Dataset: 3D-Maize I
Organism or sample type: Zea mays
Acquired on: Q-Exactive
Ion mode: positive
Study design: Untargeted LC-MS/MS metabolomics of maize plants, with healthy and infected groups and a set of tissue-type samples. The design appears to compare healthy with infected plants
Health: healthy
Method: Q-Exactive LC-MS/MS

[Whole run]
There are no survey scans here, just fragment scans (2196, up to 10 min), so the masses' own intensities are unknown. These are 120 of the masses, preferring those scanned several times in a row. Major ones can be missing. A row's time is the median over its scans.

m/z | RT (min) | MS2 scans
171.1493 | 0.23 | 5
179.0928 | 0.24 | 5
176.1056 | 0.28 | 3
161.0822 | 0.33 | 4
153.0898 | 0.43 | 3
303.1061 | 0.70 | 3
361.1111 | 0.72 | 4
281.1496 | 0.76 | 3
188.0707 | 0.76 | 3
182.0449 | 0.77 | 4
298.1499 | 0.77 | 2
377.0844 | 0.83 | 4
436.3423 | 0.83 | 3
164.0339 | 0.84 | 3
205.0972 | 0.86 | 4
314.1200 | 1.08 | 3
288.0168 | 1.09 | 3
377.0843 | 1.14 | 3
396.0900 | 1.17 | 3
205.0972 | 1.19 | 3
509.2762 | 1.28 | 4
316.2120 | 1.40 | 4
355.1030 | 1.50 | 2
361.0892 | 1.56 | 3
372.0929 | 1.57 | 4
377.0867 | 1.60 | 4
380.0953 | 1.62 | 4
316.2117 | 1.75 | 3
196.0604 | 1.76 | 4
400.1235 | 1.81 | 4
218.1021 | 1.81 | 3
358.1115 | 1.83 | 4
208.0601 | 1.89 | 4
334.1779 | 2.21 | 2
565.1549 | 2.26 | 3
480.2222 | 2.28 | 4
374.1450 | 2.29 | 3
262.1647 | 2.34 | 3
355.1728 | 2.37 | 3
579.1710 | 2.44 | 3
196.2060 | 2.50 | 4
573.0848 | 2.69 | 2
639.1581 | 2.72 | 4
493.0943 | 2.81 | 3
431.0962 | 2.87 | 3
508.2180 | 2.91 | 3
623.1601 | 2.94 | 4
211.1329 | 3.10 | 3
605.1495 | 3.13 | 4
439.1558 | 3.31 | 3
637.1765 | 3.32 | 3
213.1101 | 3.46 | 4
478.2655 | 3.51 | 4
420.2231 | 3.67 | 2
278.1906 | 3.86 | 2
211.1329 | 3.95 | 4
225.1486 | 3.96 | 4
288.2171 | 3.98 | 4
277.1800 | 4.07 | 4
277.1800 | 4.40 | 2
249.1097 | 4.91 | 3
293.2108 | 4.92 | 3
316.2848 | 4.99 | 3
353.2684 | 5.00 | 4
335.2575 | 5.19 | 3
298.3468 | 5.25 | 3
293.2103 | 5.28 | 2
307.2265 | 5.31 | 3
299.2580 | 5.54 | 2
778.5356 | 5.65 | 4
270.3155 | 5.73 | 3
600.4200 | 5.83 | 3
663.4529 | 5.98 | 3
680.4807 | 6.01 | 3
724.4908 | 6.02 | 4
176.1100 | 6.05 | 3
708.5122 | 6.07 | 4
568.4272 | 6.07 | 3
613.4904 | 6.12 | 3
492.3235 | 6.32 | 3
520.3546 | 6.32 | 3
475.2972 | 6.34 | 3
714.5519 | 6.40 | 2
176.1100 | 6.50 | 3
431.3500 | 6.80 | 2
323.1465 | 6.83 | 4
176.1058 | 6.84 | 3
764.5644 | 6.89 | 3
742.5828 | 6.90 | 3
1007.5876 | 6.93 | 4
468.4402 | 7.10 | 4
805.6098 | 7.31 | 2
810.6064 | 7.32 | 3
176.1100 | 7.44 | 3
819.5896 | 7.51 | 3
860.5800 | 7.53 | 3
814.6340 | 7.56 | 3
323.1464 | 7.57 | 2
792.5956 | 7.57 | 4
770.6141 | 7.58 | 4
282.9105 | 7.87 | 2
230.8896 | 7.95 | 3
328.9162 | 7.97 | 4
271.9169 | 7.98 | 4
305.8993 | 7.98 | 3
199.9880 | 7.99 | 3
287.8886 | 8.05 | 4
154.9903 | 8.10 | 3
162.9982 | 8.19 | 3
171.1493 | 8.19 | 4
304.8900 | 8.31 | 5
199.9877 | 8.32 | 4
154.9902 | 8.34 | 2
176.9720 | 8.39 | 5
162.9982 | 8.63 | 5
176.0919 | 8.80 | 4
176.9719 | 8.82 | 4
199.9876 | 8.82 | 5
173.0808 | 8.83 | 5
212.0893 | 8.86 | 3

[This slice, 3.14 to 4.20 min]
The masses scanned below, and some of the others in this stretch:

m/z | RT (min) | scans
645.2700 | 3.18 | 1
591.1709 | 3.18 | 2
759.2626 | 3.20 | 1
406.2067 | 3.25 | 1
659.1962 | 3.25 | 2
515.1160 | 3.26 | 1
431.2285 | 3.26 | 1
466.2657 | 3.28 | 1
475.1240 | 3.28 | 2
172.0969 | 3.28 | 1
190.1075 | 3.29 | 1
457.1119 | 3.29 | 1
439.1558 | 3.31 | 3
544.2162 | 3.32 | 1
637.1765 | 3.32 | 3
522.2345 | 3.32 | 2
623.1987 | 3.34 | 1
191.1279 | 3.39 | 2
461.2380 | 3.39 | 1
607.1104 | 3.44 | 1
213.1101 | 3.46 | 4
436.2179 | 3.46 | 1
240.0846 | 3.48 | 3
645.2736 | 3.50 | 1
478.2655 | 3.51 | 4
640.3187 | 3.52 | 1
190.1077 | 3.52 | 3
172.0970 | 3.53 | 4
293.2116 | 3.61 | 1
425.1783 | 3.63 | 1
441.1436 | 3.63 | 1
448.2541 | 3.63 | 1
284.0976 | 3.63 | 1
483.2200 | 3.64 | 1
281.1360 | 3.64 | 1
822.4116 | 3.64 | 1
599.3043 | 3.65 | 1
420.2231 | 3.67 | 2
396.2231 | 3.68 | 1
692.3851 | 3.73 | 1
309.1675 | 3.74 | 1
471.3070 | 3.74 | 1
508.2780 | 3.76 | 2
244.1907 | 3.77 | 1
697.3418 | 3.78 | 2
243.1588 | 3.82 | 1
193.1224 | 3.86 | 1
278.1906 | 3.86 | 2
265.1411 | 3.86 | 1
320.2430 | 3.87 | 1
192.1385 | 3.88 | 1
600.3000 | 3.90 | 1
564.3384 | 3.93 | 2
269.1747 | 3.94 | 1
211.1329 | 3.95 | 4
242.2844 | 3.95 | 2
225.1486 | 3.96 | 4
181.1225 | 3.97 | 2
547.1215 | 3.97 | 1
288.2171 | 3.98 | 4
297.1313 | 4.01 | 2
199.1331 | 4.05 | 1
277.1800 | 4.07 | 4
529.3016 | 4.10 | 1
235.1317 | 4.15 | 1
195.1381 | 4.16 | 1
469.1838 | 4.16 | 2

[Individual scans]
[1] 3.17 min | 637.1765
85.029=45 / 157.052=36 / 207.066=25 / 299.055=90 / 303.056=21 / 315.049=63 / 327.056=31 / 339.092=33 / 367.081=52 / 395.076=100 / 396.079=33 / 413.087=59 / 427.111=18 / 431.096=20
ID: Likely formula C29H32O16 ([M+H]+, ion C29H33O16+). (p = 0.98).
Fragment ions: 427.111 = C15H23O14+; 413.087 = C21H17O9+; 395.076 = C21H15O8+; 367.081 = C20H15O7+; 339.092 = C12H19O11+; 327.056 = C10H15O12+; 315.049 = C16H11O7+; 303.056 = C8H15O12+; 299.055 = C16H11O6+; 207.066 = C11H11O4+; 85.029 = C4H5O2+

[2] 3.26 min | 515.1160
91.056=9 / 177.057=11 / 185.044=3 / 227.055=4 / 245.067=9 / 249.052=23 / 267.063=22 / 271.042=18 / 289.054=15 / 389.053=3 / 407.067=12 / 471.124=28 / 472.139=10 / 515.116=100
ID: Likely formula C23H24O12 ([M+Na]+, ion C23H24NaO12+). (p = 0.93). Likely class: Organooxygen compounds. This ion alone may not settle the call.
Fragment ions: 515.116 = C23H24NaO12+ (precursor); 389.053 = C18H13O10+ (loss of C5H11NaO2); 289.054 = C9H14NaO9+; 271.042 = C9H12NaO8+; 267.063 = C14H12NaO4+; 249.052 = C14H10NaO3+; 245.067 = C10H13O7+; 227.055 = C10H11O6+; 185.044 = C8H9O5+

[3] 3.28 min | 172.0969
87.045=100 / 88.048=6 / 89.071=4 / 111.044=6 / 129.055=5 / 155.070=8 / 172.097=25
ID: Composition C8H14NO3+; not identified further. (p = 0.99).
Fragment ions: 172.097 = C8H14NO3+ (precursor); 155.070 = C8H11O3+ (loss of NH3); 129.055 = C6H9O3+ (loss of C2H5N); 111.044 = C6H7O2+ (loss of C2H7NO); 87.045 = C4H7O2+ (loss of C4H7NO)

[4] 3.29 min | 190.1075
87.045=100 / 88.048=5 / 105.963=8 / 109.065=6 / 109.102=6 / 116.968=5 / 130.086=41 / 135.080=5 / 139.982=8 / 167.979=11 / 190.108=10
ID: Composition C8H16NO4+; not identified further. (p = 1.00). Likely class: Carboxylic acids and derivatives.
Fragment ions: 190.108 = C8H16NO4+ (precursor); 130.086 = C6H12NO2+ (loss of C2H4O2); 109.065 = C7H9O+; 87.045 = C4H7O2+ (loss of C4H9NO2)

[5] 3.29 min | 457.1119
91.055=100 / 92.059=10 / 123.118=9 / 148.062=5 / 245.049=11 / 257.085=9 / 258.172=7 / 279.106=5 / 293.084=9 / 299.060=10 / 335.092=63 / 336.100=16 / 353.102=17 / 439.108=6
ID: Ion formula probably C23H21O10+. This scan alone may not settle the call. (p = 0.78).
Fragment ions: 353.102 = C20H17O6+ (loss of C3H4O4); 336.100 = C20H16O5+•; 335.092 = C20H15O5+ (loss of C3H6O5); 91.055 = C7H7+

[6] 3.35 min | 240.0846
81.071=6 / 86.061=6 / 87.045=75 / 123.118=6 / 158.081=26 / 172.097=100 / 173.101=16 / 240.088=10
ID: Likely formula C9H15NO5 ([M+Na]+, ion C9H15NNaO5+). (p = 0.91). Likely class: Carboxylic acids and derivatives. This ion alone may not settle the call.
Fragment ions: 172.097 = C8H14NO3+ (loss of CHNaO2); 158.081 = C7H12NO3+ (loss of C2H3NaO2); 87.045 = C4H7O2+ (loss of C5H8NNaO3)

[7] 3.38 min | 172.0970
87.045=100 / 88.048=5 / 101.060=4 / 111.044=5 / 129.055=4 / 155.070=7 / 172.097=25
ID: Composition C8H14NO3+; not identified further. (p = 0.99).
Fragment ions: 172.097 = C8H14NO3+ (precursor); 155.070 = C8H11O3+ (loss of NH3); 129.055 = C6H9O3+ (loss of C2H5N); 111.044 = C6H7O2+ (loss of C2H7NO); 101.060 = C5H9O2+ (loss of C3H5NO); 87.045 = C4H7O2+ (loss of C4H7NO)

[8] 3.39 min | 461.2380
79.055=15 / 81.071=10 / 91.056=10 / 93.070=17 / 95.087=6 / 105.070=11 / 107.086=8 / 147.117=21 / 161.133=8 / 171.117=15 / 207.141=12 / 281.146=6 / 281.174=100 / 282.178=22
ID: Likely formula C22H36O10 ([M+H]+, ion C22H37O10+). (p = 0.94).
Fragment ions: 281.174 = C16H25O4+ (loss of C6H12O6); 171.117 = C13H15+; 161.133 = C12H17+; 147.117 = C11H15+; 107.086 = C8H11+; 105.070 = C8H9+; 93.070 = C7H9+; 81.071 = C6H9+; 79.055 = C6H7+

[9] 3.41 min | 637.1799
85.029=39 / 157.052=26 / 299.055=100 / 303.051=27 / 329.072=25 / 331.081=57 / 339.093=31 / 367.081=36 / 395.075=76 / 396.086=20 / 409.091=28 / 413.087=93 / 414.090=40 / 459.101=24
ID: Likely formula C29H32O16 ([M+H]+, ion C29H33O16+). (p = 0.97).
Fragment ions: 459.101 = C15H23O16+ (loss of C14H10); 413.087 = C21H17O9+; 409.091 = C22H17O8+; 396.086 = C21H16O8+•; 395.075 = C21H15O8+; 367.081 = C20H15O7+; 339.093 = C12H19O11+; 331.081 = C17H15O7+; 329.072 = C10H17O12+; 303.051 = C15H11O7+; 299.055 = C16H11O6+; 85.029 = C4H5O2+

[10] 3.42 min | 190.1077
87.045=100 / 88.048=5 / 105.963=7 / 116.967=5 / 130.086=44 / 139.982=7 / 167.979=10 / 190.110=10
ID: Composition C8H16NO4+; not identified further. (p = 1.00).
Fragment ions: 190.110 = C8H16NO4+ (precursor); 130.086 = C6H12NO2+ (loss of C2H4O2); 87.045 = C4H7O2+ (loss of C4H9NO2)

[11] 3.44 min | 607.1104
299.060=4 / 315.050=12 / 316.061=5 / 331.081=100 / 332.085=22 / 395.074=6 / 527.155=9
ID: Tentative formulas, best first: C27H27O14S+ 0.85. If right, neutral C27H26O14S, [M+H]+. Assuming C27H27O14S+: peaks explained: 527.155 C27H27O11+, 395.074 C25H15O3S+, 315.050 C16H11O7+, 299.060 C13H15O6S+.

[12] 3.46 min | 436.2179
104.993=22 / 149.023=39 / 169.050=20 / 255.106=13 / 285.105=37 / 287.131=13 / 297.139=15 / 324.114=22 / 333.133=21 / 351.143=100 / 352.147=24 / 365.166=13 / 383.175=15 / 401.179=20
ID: Ion formula probably C19H34NO10+. (p = 0.78).
Fragment ions: 351.143 = C18H23O7+; 333.133 = C18H21O6+; 169.050 = C8H9O4+; 149.023 = C8H5O3+

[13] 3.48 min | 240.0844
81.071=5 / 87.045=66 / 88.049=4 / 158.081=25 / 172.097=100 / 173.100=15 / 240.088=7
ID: Likely formula C9H15NO5 ([M+Na]+, ion C9H15NNaO5+). (p = 0.92). Likely class: Carboxylic acids and derivatives. This ion alone may not settle the call.
Fragment ions: 172.097 = C8H14NO3+ (loss of CHNaO2); 158.081 = C7H12NO3+ (loss of C2H3NaO2); 87.045 = C4H7O2+ (loss of C5H8NNaO3); 81.071 = C6H9+ (loss of C3H6NNaO5)

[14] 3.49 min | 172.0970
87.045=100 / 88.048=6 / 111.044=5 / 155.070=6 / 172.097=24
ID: Composition C8H14NO3+; not identified further. (p = 0.99).
Fragment ions: 172.097 = C8H14NO3+ (precursor); 155.070 = C8H11O3+ (loss of NH3); 111.044 = C6H7O2+ (loss of C2H7NO); 87.045 = C4H7O2+ (loss of C4H7NO)

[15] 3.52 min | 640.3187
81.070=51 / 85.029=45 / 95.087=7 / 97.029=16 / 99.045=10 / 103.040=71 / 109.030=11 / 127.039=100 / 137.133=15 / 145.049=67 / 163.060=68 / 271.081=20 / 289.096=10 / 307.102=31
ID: Likely formula C28H46O15 ([M+NH4]+, ion C28H50NO15+). (p = 0.96). Likely class: Saccharolipids.
Fragment ions: 307.102 = C12H19O9+; 289.096 = C15H15NO5+•; 271.081 = C12H15O7+; 163.060 = C6H11O5+; 145.049 = C6H9O4+; 137.133 = C10H17+; 127.039 = C6H7O3+; 99.045 = C5H7O2+; 97.029 = C5H5O2+; 85.029 = C4H5O2+; 81.070 = C6H9+

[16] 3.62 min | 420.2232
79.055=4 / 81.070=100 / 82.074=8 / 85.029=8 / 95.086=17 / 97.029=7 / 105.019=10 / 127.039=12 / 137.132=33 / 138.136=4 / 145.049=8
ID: Likely formula C19H30O9 ([M+NH4]+, ion C19H34NO9+). (p = 0.98).
Candidates for C19H30O9 [M+NH4]+, with the chance of each: 44% C=CC(C)(CCC=C(C)C)OC1OC(COC(=O)CC(=O)O)C(O)C(O)C1O; 33% CC(C)=CCCC(C)=CCOC1OC(COC(=O)CC(=O)O)C(O)C(O)C1O; 23% something else
Fragment ions: 145.049 = C6H9O4+; 137.132 = C10H17+; 127.039 = C6H7O3+; 105.019 = C3H5O4+; 97.029 = C5H5O2+; 95.086 = C7H11+; 85.029 = C4H5O2+; 81.070 = C6H9+; 79.055 = C6H7+

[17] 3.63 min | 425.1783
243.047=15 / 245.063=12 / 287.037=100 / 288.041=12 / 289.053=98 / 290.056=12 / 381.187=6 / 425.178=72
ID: Comes out with scan 16, and the two masses fit one molecule, C19H30O9, as [M+NH4]+ there and [M+Na]+ here. The ion is then C19H30NaO9+.
Candidates for C19H30O9 [M+Na]+, with the chance of each: 49% C=CC(C)(CCC=C(C)C)OC1OC(COC(=O)CC(=O)O)C(O)C(O)C1O; 18% CC(C)=CCCC(C)=CCOC1OC(COC(=O)CC(=O)O)C(O)C(O)C1O; 33% something else
Fragment ions: 425.178 = C19H30NaO9+ (precursor); 289.053 = C9H14NaO9+ (loss of C10H16); 287.037 = C9H12NaO9+ (loss of C10H18); 245.063 = C8H14NaO7+ (loss of C11H16O2); 243.047 = C8H12NaO7+ (loss of C11H18O2)

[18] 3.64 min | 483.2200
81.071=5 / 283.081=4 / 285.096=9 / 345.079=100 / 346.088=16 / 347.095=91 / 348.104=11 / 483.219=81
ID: Likely formula C22H36O10 ([M+Na]+, ion C22H36NaO10+). (p = 0.99).
Fragment ions: 483.219 = C22H36NaO10+ (precursor); 347.095 = C12H20NaO10+ (loss of C10H16); 345.079 = C12H18NaO10+ (loss of C10H18); 285.096 = C11H18NaO7+ (loss of C11H18O3); 283.081 = C13H15O7+; 81.071 = C6H9+

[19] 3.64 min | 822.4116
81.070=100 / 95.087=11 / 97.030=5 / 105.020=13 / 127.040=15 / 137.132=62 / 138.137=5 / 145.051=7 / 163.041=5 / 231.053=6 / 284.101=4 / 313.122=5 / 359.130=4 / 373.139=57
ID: Appears at about the same time as scan 16, and the two masses fit one molecule, C19H30O9, as [M+NH4]+ there and [2M+NH4]+ here. That would make the ion C38H64NO18+.
Fragment ions: 373.139 = C16H23NO9+•; 359.130 = C23H19O4+; 313.122 = C22H17O2+; 145.051 = C6H9O4+; 137.132 = C10H17+; 97.030 = C5H5O2+; 95.087 = C7H11+; 81.070 = C6H9+

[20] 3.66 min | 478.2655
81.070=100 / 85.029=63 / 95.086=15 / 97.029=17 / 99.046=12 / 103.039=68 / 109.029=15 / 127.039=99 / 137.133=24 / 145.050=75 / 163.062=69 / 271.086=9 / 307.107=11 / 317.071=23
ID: Composition C22H40NO10+; not identified further. (p = 1.00).
Fragment ions: 163.062 = C9H9NO2+•; 145.050 = C6H9O4+; 137.133 = C10H17+; 127.039 = C6H7O3+; 109.029 = C6H5O2+; 103.039 = C4H7O3+; 97.029 = C5H5O2+; 95.086 = C7H11+; 85.029 = C4H5O2+; 81.070 = C6H9+

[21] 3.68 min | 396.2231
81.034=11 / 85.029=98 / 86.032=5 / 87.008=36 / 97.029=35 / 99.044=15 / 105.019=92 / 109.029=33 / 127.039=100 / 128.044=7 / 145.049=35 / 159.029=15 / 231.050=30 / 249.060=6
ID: Likely formula C17H30O9 ([M+NH4]+, ion C17H34NO9+). (p = 1.00).
Candidates for C17H30O9 [M+NH4]+, with the chance of each: 17% CCCCCCCCOC1OC(COC(=O)CC(=O)O)C(O)C(O)C1O (in silico); 83% something else
Fragment ions: 159.029 = C6H7O5+; 145.049 = C6H9O4+; 127.039 = C6H7O3+; 109.029 = C6H5O2+; 105.019 = C3H5O4+; 99.044 = C5H7O2+; 97.029 = C5H5O2+; 87.008 = C3H3O3+; 85.029 = C4H5O2+; 81.034 = C5H5O+

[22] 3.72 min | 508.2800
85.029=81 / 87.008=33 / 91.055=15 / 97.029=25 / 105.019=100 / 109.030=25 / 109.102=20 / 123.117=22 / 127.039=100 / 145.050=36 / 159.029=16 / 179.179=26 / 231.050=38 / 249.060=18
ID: Low-mass fragments fit 123.117 C9H15+, 109.102 C8H13+, 105.019 C3H5O4+, 97.029 C5H5O2+, 91.055 C7H7+, 87.008 C3H3O3+, 85.029 C4H5O2+.

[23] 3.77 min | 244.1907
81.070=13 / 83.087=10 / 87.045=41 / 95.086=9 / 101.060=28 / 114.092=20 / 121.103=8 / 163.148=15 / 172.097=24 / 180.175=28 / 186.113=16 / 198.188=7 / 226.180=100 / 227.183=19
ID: Likely formula C13H25NO3 ([M+H]+, ion C13H26NO3+). (p = 0.96).
Candidates for C13H25NO3 [M+H]+, with the chance of each: 22% N-Undecanoylglycine, CCCCCCCCCCC(=O)NCC(=O)O; 78% something else
Fragment ions: 226.180 = C13H24NO2+ (loss of H2O); 186.113 = C9H16NO3+ (loss of C4H10); 180.175 = C12H22N+ (loss of CH2O2 + H2O); 172.097 = C8H14NO3+ (loss of C5H12); 163.148 = C12H19+; 114.092 = C6H12NO+ (loss of C7H14O2); 101.060 = C5H9O2+ (loss of C8H17NO); 95.086 = C7H11+ (loss of C6H15NO3); 87.045 = C4H7O2+ (loss of C9H19NO); 81.070 = C6H9+ (loss of C7H17NO3)

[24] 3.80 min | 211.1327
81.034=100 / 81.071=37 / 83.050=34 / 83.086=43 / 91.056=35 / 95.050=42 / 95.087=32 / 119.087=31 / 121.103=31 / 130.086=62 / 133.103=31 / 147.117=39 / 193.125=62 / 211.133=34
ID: Likely formula C12H18O3 ([M+H]+, ion C12H19O3+).

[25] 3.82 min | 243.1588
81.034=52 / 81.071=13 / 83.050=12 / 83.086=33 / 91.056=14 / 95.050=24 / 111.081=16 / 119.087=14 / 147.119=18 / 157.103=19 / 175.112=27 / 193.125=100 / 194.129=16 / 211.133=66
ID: Likely formula C13H22O4 ([M+H]+, ion C13H23O4+). (p = 0.96).
Fragment ions: 211.133 = C12H19O3+ (loss of CH4O); 175.112 = C12H15O+; 111.081 = C7H11O+ (loss of C6H12O3); 95.050 = C6H7O+ (loss of C7H16O3); 83.086 = C6H11+ (loss of C7H12O4); 83.050 = C5H7O+ (loss of C8H16O3); 81.071 = C6H9+ (loss of C7H14O4); 81.034 = C5H5O+ (loss of C8H18O3)

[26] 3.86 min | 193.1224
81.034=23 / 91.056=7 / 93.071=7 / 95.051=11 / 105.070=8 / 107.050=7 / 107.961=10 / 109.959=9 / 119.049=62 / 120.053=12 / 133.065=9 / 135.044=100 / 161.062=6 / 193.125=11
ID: Composition C12H17O2+; not identified further. This scan alone may not settle the call. (p = 0.97).
Fragment ions: 193.125 = C12H17O2+ (precursor); 135.044 = C8H7O2+ (loss of C4H10); 133.065 = C9H9O+ (loss of C3H8O); 119.049 = C8H7O+ (loss of C4H10O); 107.050 = C7H7O+ (loss of C5H10O); 105.070 = C8H9+ (loss of C4H8O2); 81.034 = C5H5O+ (loss of C7H12O)

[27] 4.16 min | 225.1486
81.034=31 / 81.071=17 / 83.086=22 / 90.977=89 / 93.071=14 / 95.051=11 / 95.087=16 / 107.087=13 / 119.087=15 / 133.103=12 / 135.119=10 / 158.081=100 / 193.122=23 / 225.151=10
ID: Composition C13H21O3+; not identified further. This scan alone may not settle the call. Much of the strong signal is not assigned to this ion.

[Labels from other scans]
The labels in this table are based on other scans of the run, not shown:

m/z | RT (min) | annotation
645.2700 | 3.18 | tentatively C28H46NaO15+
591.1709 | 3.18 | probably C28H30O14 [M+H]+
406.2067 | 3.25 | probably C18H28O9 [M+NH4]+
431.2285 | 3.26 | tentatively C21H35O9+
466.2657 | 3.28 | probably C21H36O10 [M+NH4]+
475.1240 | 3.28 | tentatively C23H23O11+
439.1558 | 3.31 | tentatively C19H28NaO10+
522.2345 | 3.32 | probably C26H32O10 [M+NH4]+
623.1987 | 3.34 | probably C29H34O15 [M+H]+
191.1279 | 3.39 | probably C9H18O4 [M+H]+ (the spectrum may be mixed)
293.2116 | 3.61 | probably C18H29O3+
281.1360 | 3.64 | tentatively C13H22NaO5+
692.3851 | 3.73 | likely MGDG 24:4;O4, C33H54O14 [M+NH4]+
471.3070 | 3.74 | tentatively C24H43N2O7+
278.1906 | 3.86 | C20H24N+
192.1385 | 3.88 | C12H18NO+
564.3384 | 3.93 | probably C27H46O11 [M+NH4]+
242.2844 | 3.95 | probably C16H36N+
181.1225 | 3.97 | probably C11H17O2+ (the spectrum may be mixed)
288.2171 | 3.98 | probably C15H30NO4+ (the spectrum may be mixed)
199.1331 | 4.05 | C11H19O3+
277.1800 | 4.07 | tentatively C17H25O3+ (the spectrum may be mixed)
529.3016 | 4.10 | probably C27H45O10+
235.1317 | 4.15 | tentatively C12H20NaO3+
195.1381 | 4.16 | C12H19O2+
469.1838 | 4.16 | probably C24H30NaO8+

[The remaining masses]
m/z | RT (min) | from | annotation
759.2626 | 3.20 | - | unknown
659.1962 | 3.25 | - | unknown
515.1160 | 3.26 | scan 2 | probably C23H24O12 [M+Na]+
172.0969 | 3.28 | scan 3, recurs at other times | C8H14NO3+ (perhaps background, or a peak's tail)
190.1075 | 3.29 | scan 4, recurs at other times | C8H16NO4+ (perhaps background, or a peak's tail)
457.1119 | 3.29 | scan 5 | tentatively C23H21O10+
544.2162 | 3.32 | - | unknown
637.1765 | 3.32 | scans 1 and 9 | probably C29H32O16 [M+H]+
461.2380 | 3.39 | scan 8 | probably C22H36O10 [M+H]+
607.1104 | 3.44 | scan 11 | unknown
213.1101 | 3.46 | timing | probably [M+Na]+ of the molecule that gives 191.1279 (C9H18O4)
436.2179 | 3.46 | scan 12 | tentatively C19H34NO10+
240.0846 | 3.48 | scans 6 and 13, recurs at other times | probably C9H15NO5 [M+Na]+ (perhaps background, or a peak's tail)
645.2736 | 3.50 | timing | probably [M+Na]+ of the molecule that gives 640.3187 (C28H46O15)
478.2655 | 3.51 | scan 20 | C22H40NO10+
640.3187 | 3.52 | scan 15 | probably C28H46O15 [M+NH4]+
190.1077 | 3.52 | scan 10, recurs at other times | C8H16NO4+ (perhaps background, or a peak's tail)
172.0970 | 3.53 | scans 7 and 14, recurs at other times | C8H14NO3+ (perhaps background, or a peak's tail)
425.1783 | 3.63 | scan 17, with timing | probably [M+Na]+ of the molecule that gives 420.2231 (C19H30O9)
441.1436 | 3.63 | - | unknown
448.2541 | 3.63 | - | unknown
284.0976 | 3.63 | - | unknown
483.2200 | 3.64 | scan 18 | probably C22H36O10 [M+Na]+
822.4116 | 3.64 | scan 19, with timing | probably [2M+NH4]+ of the molecule that gives 420.2231 (C19H30O9)
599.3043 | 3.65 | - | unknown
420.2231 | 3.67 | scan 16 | probably C19H30O9 [M+NH4]+
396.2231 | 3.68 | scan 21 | probably C17H30O9 [M+NH4]+
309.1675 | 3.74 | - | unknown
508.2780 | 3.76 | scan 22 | unknown
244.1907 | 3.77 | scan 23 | probably C13H25NO3 [M+H]+
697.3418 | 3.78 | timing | probably [M+Na]+ of the molecule that gives 692.3851 (likely MGDG 24:4;O4)
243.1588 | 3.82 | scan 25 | probably C13H22O4 [M+H]+
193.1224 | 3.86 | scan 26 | probably C12H17O2+
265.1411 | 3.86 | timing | probably [M+Na]+ of the molecule that gives 243.1588 (C13H22O4)
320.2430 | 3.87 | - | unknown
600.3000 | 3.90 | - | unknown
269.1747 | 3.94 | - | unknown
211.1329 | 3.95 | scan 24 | probably C12H18O3 [M+H]+
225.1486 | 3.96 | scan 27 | probably C13H21O3+ (the spectrum may be mixed)
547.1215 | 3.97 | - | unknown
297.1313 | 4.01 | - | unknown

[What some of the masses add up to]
- At 3.39 min, 2 masses probably come from one molecule, C9H18O4: 191.1279 [M+H]+ and 213.1101 [M+Na]+.
- At 3.52 min, 2 masses probably come from one molecule, C28H46O15: 640.3187 [M+NH4]+ and 645.2736 [M+Na]+.
- At 3.67 min, 3 masses probably come from one molecule, C19H30O9: 420.2231 [M+NH4]+, 425.1783 [M+Na]+ and 822.4116 [2M+NH4]+.
- At 3.73 min, 2 masses probably come from one molecule, likely MGDG 24:4;O4 (C33H54O14): 692.3851 [M+NH4]+ and 697.3418 [M+Na]+.
- At 3.82 min, 2 masses probably come from one molecule, C13H22O4: 243.1588 [M+H]+ and 265.1411 [M+Na]+.